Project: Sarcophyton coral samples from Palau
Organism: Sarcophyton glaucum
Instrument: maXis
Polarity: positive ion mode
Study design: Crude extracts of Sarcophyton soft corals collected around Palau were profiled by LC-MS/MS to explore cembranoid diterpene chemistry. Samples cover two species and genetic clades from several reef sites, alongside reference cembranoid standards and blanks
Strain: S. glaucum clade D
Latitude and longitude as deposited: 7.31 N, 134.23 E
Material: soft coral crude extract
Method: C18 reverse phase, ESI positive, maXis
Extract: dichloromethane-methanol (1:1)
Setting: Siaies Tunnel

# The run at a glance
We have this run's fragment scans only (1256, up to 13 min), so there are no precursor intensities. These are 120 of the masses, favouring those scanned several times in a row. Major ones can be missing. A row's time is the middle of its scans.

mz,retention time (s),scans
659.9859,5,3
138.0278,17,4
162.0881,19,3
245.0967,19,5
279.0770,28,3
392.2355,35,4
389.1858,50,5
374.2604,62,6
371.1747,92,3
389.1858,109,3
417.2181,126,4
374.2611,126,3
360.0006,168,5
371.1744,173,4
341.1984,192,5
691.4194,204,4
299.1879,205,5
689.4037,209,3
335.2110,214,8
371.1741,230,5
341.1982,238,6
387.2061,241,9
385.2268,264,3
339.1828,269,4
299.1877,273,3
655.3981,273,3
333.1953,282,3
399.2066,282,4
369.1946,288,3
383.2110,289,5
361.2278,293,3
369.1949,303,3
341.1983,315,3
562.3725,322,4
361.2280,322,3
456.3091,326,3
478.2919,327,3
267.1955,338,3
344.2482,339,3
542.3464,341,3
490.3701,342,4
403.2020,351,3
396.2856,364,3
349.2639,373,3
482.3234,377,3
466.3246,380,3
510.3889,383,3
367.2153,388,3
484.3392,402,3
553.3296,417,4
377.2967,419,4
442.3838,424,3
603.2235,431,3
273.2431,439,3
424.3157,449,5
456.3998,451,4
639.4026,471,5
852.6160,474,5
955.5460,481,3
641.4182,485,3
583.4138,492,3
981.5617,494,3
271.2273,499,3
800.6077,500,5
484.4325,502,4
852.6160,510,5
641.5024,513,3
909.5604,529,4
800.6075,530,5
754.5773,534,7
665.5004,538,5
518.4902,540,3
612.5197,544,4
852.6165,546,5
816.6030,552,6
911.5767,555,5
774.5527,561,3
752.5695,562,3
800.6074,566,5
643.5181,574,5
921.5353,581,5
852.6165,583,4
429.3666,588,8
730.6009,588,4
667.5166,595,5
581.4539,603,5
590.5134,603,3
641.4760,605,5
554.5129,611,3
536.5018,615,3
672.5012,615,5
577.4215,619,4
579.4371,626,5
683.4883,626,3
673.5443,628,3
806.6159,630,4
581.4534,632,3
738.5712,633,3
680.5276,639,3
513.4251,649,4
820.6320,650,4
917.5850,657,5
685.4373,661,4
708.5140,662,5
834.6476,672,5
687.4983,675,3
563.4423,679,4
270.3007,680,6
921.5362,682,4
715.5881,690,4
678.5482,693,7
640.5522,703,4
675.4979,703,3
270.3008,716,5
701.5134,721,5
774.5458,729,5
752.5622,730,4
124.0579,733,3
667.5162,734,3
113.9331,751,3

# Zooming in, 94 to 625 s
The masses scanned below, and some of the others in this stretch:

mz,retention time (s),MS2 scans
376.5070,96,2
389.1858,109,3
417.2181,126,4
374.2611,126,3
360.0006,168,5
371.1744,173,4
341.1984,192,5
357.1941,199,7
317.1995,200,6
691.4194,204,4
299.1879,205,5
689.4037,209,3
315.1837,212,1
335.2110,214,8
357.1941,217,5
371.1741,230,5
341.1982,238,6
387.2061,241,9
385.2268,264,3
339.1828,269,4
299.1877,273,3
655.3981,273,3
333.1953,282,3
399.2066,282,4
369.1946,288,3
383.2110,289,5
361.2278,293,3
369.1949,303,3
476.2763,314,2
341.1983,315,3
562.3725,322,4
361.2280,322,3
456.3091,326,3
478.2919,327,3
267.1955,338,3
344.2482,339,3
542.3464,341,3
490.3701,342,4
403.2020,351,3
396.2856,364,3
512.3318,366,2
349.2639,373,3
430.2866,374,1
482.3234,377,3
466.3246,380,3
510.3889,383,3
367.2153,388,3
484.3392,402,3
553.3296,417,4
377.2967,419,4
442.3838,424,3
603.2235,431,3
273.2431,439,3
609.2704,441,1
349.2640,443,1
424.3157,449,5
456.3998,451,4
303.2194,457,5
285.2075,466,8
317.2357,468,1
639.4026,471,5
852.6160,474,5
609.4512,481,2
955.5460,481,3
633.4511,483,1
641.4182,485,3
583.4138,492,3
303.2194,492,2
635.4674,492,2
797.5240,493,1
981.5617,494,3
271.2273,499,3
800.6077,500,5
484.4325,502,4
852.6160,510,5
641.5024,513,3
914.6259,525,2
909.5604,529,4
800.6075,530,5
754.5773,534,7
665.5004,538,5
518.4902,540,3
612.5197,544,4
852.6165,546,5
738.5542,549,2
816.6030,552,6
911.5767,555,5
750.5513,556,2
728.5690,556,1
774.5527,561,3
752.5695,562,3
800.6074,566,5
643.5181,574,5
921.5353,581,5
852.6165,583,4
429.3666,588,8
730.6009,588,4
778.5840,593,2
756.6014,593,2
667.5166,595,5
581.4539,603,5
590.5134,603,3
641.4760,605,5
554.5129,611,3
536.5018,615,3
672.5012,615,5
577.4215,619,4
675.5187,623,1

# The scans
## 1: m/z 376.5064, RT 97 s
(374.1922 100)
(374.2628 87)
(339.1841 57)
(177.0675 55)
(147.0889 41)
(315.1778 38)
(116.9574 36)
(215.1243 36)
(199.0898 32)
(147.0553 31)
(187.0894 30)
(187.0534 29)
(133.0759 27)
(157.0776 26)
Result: By mass alone: 133.0759 C8H9N2+.

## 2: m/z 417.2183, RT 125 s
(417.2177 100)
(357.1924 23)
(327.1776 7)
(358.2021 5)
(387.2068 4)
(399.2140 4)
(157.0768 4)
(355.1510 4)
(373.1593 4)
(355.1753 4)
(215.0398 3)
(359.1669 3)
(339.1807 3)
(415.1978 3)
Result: Mass differences fit CH2O to 387.2068.

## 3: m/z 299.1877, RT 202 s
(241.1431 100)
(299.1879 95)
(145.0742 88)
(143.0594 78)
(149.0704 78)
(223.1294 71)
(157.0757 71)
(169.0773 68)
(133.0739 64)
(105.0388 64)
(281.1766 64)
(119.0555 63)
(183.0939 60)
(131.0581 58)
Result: Mass differences fit H2O to 281.1766. By mass alone: 157.0757 C10H9N2+.

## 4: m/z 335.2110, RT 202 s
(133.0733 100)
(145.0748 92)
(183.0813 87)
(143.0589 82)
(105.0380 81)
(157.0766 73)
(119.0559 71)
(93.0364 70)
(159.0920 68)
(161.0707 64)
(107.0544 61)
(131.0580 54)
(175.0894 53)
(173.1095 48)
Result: By mass alone: 159.0920 C10H11N2+, 157.0766 C10H9N2+.

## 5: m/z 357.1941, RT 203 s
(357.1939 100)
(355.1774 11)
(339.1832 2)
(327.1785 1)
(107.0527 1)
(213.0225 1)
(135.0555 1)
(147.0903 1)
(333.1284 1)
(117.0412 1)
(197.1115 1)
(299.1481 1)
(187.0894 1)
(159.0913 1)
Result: Mass differences fit H2O to 339.1832. Ranked ion formulas (unconfirmed): C17H30N2O4P+, score 0.75. If right, neutral C17H29N2O4P, [M+H]+. If C17H30N2O4P+: assigned product ions: 339.1832 C17H28N2O3P+, 159.0913 C10H11N2+, 135.0555 C7H7N2O+.

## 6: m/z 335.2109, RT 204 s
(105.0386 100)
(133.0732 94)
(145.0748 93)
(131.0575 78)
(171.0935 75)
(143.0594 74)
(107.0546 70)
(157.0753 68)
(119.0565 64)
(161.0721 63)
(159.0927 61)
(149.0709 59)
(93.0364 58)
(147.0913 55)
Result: By mass alone: 147.0913 C9H11N2+.

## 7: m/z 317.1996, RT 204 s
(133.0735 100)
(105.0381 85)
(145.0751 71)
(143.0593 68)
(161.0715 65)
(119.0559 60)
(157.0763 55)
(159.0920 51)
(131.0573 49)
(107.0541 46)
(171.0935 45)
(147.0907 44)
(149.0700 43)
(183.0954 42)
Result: By mass alone: 159.0920 C10H11N2+, 157.0763 C10H9N2+.

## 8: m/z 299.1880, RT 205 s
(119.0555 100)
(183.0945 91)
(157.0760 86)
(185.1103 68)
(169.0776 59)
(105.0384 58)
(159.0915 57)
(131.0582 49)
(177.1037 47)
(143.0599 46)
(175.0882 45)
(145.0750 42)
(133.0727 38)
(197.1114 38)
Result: By mass alone: 159.0915 C10H11N2+, 157.0760 C10H9N2+, 143.0599 C9H7N2+.

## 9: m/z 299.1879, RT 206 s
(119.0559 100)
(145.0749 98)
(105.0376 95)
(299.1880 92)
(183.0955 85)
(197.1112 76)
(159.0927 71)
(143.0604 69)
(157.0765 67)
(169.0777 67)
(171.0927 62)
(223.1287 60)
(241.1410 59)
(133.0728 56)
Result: By mass alone: 157.0765 C10H9N2+, 143.0604 C9H7N2+.

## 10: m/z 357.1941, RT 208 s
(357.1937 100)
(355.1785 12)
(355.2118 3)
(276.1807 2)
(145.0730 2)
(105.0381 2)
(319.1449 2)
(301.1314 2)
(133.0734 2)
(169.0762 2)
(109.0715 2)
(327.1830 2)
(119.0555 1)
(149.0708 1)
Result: Mass differences fit CH2O to 327.1830, C4H8 to 301.1314. Ranked ion formulas (unconfirmed): C17H30N2O4P+, score 0.48.

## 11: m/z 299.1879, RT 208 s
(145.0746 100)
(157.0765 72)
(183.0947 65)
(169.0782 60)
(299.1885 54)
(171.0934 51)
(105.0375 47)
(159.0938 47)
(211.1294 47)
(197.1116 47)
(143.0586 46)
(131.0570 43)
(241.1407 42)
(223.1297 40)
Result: By mass alone: 157.0765 C10H9N2+.

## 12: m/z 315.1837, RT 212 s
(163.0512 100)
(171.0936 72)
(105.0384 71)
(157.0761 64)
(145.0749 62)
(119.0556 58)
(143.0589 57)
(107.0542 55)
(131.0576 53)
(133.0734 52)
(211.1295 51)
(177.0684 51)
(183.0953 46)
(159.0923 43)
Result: By mass alone: 157.0761 C10H9N2+.

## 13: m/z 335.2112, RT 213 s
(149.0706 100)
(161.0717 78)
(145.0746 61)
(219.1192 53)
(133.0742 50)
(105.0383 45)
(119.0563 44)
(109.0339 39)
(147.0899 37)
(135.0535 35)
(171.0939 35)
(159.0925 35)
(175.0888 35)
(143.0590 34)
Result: No confident match or formula.

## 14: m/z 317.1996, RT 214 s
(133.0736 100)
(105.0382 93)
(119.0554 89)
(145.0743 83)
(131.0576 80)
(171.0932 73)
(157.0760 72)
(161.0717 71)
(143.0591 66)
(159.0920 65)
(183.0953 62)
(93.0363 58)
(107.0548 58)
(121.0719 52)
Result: By mass alone: 159.0920 C10H11N2+, 157.0760 C10H9N2+.

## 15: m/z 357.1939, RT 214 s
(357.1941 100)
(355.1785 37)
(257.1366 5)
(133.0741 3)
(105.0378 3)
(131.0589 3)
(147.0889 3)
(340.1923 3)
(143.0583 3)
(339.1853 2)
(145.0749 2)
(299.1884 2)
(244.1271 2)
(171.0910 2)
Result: Ranked ion formulas (unconfirmed): C17H30N2O4P+, score 0.39.

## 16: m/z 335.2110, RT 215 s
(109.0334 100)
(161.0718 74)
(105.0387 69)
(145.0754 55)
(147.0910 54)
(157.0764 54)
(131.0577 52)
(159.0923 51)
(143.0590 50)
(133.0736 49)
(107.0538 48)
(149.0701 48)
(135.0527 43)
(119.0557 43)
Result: By mass alone: 157.0764 C10H9N2+, 145.0754 C9H9N2+.

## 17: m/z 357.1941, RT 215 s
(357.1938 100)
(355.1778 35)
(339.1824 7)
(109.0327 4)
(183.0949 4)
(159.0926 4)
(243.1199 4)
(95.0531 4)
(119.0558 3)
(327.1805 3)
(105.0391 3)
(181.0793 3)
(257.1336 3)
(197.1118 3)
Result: Mass differences fit H2O to 339.1824. Ranked ion formulas (unconfirmed): C17H30N2O4P+, score 0.70. If right, neutral C17H29N2O4P, [M+H]+.

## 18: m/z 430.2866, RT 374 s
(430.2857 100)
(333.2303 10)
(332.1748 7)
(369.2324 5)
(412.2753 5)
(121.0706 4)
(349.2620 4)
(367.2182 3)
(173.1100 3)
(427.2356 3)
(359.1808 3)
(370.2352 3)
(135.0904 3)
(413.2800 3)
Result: Mass differences fit H2O to 412.2753.

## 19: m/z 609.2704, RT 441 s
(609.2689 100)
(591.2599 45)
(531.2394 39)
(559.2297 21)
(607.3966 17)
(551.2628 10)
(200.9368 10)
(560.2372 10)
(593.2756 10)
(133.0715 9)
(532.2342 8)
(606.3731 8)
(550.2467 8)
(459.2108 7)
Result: Tentative composition C34H41O10+.

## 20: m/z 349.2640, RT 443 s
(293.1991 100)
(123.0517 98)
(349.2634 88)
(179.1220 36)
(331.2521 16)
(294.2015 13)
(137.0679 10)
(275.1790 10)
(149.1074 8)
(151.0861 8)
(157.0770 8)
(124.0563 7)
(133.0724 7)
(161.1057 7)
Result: Mass differences fit H2O to 331.2521. By mass alone: 149.1074 C9H13N2+.

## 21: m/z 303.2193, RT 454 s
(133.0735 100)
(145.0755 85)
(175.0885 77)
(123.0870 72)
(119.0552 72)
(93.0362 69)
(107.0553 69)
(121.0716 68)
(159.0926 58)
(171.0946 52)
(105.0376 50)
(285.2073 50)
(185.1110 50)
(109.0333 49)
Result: Mass differences fit H2O to 285.2073. By mass alone: 145.0755 C9H9N2+.

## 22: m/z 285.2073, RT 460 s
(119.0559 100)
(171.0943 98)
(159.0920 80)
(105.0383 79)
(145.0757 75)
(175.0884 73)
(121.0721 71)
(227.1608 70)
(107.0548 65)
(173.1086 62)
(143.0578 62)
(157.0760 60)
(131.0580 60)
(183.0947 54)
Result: By mass alone: 159.0920 C10H11N2+, 157.0760 C10H9N2+, 145.0757 C9H9N2+.

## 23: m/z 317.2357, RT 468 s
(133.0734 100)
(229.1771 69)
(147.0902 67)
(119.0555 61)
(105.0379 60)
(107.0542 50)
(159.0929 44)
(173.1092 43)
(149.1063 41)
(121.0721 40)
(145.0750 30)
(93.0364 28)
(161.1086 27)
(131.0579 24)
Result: Unknown.

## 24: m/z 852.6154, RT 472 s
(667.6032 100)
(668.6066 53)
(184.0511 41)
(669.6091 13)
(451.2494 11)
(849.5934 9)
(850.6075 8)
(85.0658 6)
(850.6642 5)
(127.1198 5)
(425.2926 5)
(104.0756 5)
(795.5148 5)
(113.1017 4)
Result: Tentative composition C48H87NO9P+. Confidence 0.52.
Annotated peaks: 85.0658 = C5H9O+ | 184.0511 = C12H8O2+• | 451.2494 = C28H35O5+ | 667.6032 = C45H79O3+

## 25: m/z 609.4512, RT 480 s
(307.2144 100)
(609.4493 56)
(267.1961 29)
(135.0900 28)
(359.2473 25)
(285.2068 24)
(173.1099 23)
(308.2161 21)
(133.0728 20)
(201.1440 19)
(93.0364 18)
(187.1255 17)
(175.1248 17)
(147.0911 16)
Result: By mass alone: 147.0911 C9H11N2+.

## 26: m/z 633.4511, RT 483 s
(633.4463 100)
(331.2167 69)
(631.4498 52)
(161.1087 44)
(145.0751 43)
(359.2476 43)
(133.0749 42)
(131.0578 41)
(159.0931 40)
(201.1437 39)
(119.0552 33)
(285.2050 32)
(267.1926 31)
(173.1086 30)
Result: Unassigned.

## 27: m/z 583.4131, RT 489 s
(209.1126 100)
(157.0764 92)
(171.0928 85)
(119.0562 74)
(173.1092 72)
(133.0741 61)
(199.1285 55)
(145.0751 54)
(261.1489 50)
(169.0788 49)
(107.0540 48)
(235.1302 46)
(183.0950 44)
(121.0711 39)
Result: By mass alone: 157.0764 C10H9N2+.

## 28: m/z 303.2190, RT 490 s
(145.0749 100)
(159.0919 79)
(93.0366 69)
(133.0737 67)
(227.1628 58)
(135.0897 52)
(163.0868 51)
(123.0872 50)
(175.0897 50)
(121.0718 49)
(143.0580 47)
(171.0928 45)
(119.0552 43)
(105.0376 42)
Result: By mass alone: 159.0919 C10H11N2+.

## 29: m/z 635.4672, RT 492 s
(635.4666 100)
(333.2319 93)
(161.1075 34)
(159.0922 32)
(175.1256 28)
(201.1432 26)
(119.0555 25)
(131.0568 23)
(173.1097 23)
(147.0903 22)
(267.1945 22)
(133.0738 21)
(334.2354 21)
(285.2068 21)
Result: By mass alone: 161.1075 C10H13N2+, 159.0922 C10H11N2+.

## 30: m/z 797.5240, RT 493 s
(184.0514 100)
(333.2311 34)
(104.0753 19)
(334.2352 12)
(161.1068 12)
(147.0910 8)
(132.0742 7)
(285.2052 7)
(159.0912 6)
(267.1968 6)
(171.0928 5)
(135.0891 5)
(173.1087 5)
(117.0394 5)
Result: By mass alone: 161.1068 C10H13N2+, 159.0912 C10H11N2+.

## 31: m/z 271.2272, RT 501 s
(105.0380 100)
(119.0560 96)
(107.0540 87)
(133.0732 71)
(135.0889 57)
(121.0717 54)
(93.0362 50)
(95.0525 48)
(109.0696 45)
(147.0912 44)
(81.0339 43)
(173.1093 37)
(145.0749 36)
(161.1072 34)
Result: No annotation.

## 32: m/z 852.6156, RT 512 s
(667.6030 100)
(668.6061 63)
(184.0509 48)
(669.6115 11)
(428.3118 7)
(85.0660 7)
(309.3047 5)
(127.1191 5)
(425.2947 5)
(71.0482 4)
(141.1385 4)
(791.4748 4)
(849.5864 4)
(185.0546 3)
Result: Tentative composition C48H87NO9P+. Confidence 0.52.
Annotated peaks: 184.0509 = C12H8O2+• | 667.6030 = C45H79O3+

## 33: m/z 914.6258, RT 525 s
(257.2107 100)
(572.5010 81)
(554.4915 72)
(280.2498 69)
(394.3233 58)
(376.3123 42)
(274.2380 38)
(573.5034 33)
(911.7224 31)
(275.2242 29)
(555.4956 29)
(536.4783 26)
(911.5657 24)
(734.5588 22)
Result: Mass differences fit C6H12O6 to 734.5588.

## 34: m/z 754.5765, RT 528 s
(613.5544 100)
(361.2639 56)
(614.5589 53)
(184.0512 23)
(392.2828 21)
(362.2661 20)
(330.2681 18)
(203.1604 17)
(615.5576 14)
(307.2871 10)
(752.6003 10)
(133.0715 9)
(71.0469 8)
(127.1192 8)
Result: Tentative composition C43H81NO7P+. Confidence 0.52.
Annotated peaks: 613.5544 = C41H73O3+

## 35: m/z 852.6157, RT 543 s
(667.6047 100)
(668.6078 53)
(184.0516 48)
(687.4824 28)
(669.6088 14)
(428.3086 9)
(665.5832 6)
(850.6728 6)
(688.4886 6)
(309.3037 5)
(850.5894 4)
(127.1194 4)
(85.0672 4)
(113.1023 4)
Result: Tentative composition C48H87NO9P+. Confidence 0.52.
Annotated peaks: 665.5832 = C38H82O6P+ | 667.6047 = C45H79O3+ | 668.6078 = C45H80O3+•

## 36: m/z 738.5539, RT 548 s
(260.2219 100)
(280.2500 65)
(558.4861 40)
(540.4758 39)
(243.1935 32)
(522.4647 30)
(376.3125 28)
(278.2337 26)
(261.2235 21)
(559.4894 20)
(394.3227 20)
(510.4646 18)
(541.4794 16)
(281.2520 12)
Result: No annotation.

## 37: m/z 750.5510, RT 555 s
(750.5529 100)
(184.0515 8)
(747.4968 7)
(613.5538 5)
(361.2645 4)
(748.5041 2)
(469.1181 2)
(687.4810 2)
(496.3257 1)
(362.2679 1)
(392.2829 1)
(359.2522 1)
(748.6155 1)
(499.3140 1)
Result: Tentative composition C41H77NNaO9+. This ion alone may not settle the call.

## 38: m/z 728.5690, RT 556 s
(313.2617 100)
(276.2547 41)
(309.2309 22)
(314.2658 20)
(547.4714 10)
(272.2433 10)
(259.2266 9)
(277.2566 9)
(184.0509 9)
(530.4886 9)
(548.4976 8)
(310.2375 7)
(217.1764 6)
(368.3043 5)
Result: Tentatively the lipid HexCer 35:2;O3 (C41H77NO9, [M+H]+). Confidence 0.53.
Annotated peaks: 259.2266 = C15H31O3+ | 309.2309 = C18H31NO3+• | 310.2375 = C18H32NO3+ | 547.4714 = C35H63O4+

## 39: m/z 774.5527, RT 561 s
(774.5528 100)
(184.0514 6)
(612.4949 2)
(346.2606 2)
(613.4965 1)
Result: Likely the lipid HexCer 37:4;O3 (C43H77NO9, [M+Na]+). A better scan would help confirm this. Confidence 0.78.
Annotated peaks: 184.0514 = C12H8O2+• | 612.4949 = C37H67NNaO4+ | 774.5528 = precursor

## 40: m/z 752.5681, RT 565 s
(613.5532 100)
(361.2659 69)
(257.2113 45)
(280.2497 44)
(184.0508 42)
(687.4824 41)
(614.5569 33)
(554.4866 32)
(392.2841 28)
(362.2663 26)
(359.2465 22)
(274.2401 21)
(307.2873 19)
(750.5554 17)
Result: Comes out with scan 39, and the two masses fit one molecule, C43H77NO9, as [M+Na]+ there and [M+H]+ here. So this ion is probably C43H78NO9+.

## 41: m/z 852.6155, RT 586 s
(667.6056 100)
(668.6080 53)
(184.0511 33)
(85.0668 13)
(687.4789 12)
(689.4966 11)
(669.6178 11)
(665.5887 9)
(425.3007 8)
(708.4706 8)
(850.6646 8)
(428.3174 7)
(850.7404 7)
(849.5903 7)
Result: Tentative composition C48H87NO9P+.

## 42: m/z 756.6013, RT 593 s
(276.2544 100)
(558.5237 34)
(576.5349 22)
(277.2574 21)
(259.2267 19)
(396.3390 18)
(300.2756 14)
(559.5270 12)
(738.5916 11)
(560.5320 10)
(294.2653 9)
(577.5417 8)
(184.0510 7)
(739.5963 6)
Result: Tentative composition C43H82NO9+. A better scan would help confirm this.

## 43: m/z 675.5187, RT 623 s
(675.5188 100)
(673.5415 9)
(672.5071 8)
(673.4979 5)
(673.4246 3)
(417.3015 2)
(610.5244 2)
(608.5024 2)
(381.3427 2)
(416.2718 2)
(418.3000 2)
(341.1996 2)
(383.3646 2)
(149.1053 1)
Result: Unknown.

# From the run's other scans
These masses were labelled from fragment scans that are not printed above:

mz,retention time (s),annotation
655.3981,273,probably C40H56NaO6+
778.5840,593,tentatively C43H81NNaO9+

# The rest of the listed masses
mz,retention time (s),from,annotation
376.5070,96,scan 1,not assigned
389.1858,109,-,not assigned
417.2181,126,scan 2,not assigned
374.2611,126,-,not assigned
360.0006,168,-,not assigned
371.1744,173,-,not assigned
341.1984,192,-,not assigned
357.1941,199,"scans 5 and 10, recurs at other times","not assigned (perhaps background, or a peak's tail)"
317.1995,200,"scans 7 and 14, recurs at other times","not assigned (perhaps background, or a peak's tail)"
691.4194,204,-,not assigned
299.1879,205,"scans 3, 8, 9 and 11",not assigned
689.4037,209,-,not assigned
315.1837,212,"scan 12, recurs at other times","not assigned (perhaps background, or a peak's tail)"
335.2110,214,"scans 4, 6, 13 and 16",not assigned
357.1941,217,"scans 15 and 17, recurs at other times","not assigned (perhaps background, or a peak's tail)"
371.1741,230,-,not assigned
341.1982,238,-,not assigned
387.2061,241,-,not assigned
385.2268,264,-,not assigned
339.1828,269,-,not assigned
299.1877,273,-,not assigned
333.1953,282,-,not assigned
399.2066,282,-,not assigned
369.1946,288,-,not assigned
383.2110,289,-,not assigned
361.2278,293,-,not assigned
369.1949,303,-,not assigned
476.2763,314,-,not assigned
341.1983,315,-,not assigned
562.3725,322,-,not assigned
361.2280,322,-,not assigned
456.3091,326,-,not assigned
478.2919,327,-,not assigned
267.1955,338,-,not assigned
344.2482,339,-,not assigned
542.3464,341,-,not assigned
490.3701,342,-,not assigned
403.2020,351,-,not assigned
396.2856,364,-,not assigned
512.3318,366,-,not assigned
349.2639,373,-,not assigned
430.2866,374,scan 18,not assigned
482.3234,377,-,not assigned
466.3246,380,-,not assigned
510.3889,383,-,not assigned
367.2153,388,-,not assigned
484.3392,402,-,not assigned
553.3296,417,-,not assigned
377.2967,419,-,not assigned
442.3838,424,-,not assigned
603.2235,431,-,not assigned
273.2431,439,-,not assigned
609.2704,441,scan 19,tentatively C34H41O10+
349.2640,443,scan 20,not assigned
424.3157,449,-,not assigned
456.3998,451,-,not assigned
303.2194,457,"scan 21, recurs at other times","not assigned (perhaps background, or a peak's tail)"
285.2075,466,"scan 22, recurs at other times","not assigned (perhaps background, or a peak's tail)"
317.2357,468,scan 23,not assigned
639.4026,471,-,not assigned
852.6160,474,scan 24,tentatively C48H87NO9P+
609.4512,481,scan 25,not assigned
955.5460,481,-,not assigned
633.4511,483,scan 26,not assigned
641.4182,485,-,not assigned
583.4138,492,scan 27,not assigned
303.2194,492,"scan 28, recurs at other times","not assigned (perhaps background, or a peak's tail)"
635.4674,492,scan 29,not assigned
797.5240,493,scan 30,not assigned
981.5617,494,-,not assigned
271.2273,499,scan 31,not assigned
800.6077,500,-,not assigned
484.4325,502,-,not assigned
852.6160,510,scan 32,tentatively C48H87NO9P+
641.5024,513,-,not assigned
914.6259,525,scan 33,not assigned
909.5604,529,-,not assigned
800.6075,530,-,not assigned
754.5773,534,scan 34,tentatively C43H81NO7P+
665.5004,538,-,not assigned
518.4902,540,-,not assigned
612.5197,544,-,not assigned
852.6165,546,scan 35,tentatively C48H87NO9P+
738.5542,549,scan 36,not assigned
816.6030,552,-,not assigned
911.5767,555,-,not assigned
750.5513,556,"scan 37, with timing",probably [M+Na]+ of the molecule that gives 728.5690 (tentatively HexCer 35:2;O3)
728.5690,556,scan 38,"tentatively HexCer 35:2;O3, C41H77NO9 [M+H]+"
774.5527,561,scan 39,"likely HexCer 37:4;O3, C43H77NO9 [M+Na]+"
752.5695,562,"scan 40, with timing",probably [M+H]+ of the molecule that gives 774.5527 (likely HexCer 37:4;O3)
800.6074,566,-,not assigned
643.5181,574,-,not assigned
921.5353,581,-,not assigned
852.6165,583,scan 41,tentatively C48H87NO9P+
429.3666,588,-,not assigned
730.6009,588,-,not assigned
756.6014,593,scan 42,tentatively C43H82NO9+
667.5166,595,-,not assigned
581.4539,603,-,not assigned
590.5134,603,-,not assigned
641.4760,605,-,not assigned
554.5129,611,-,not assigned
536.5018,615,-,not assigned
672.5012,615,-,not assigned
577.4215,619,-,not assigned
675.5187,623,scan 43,not assigned

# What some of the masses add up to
- At 556 s, 2 masses probably come from one molecule, tentatively HexCer 35:2;O3 (C41H77NO9): 728.5690 [M+H]+ and 750.5513 [M+Na]+.
- At 561 s, 2 masses probably come from one molecule, likely HexCer 37:4;O3 (C43H77NO9): 774.5527 [M+Na]+ and 752.5695 [M+H]+.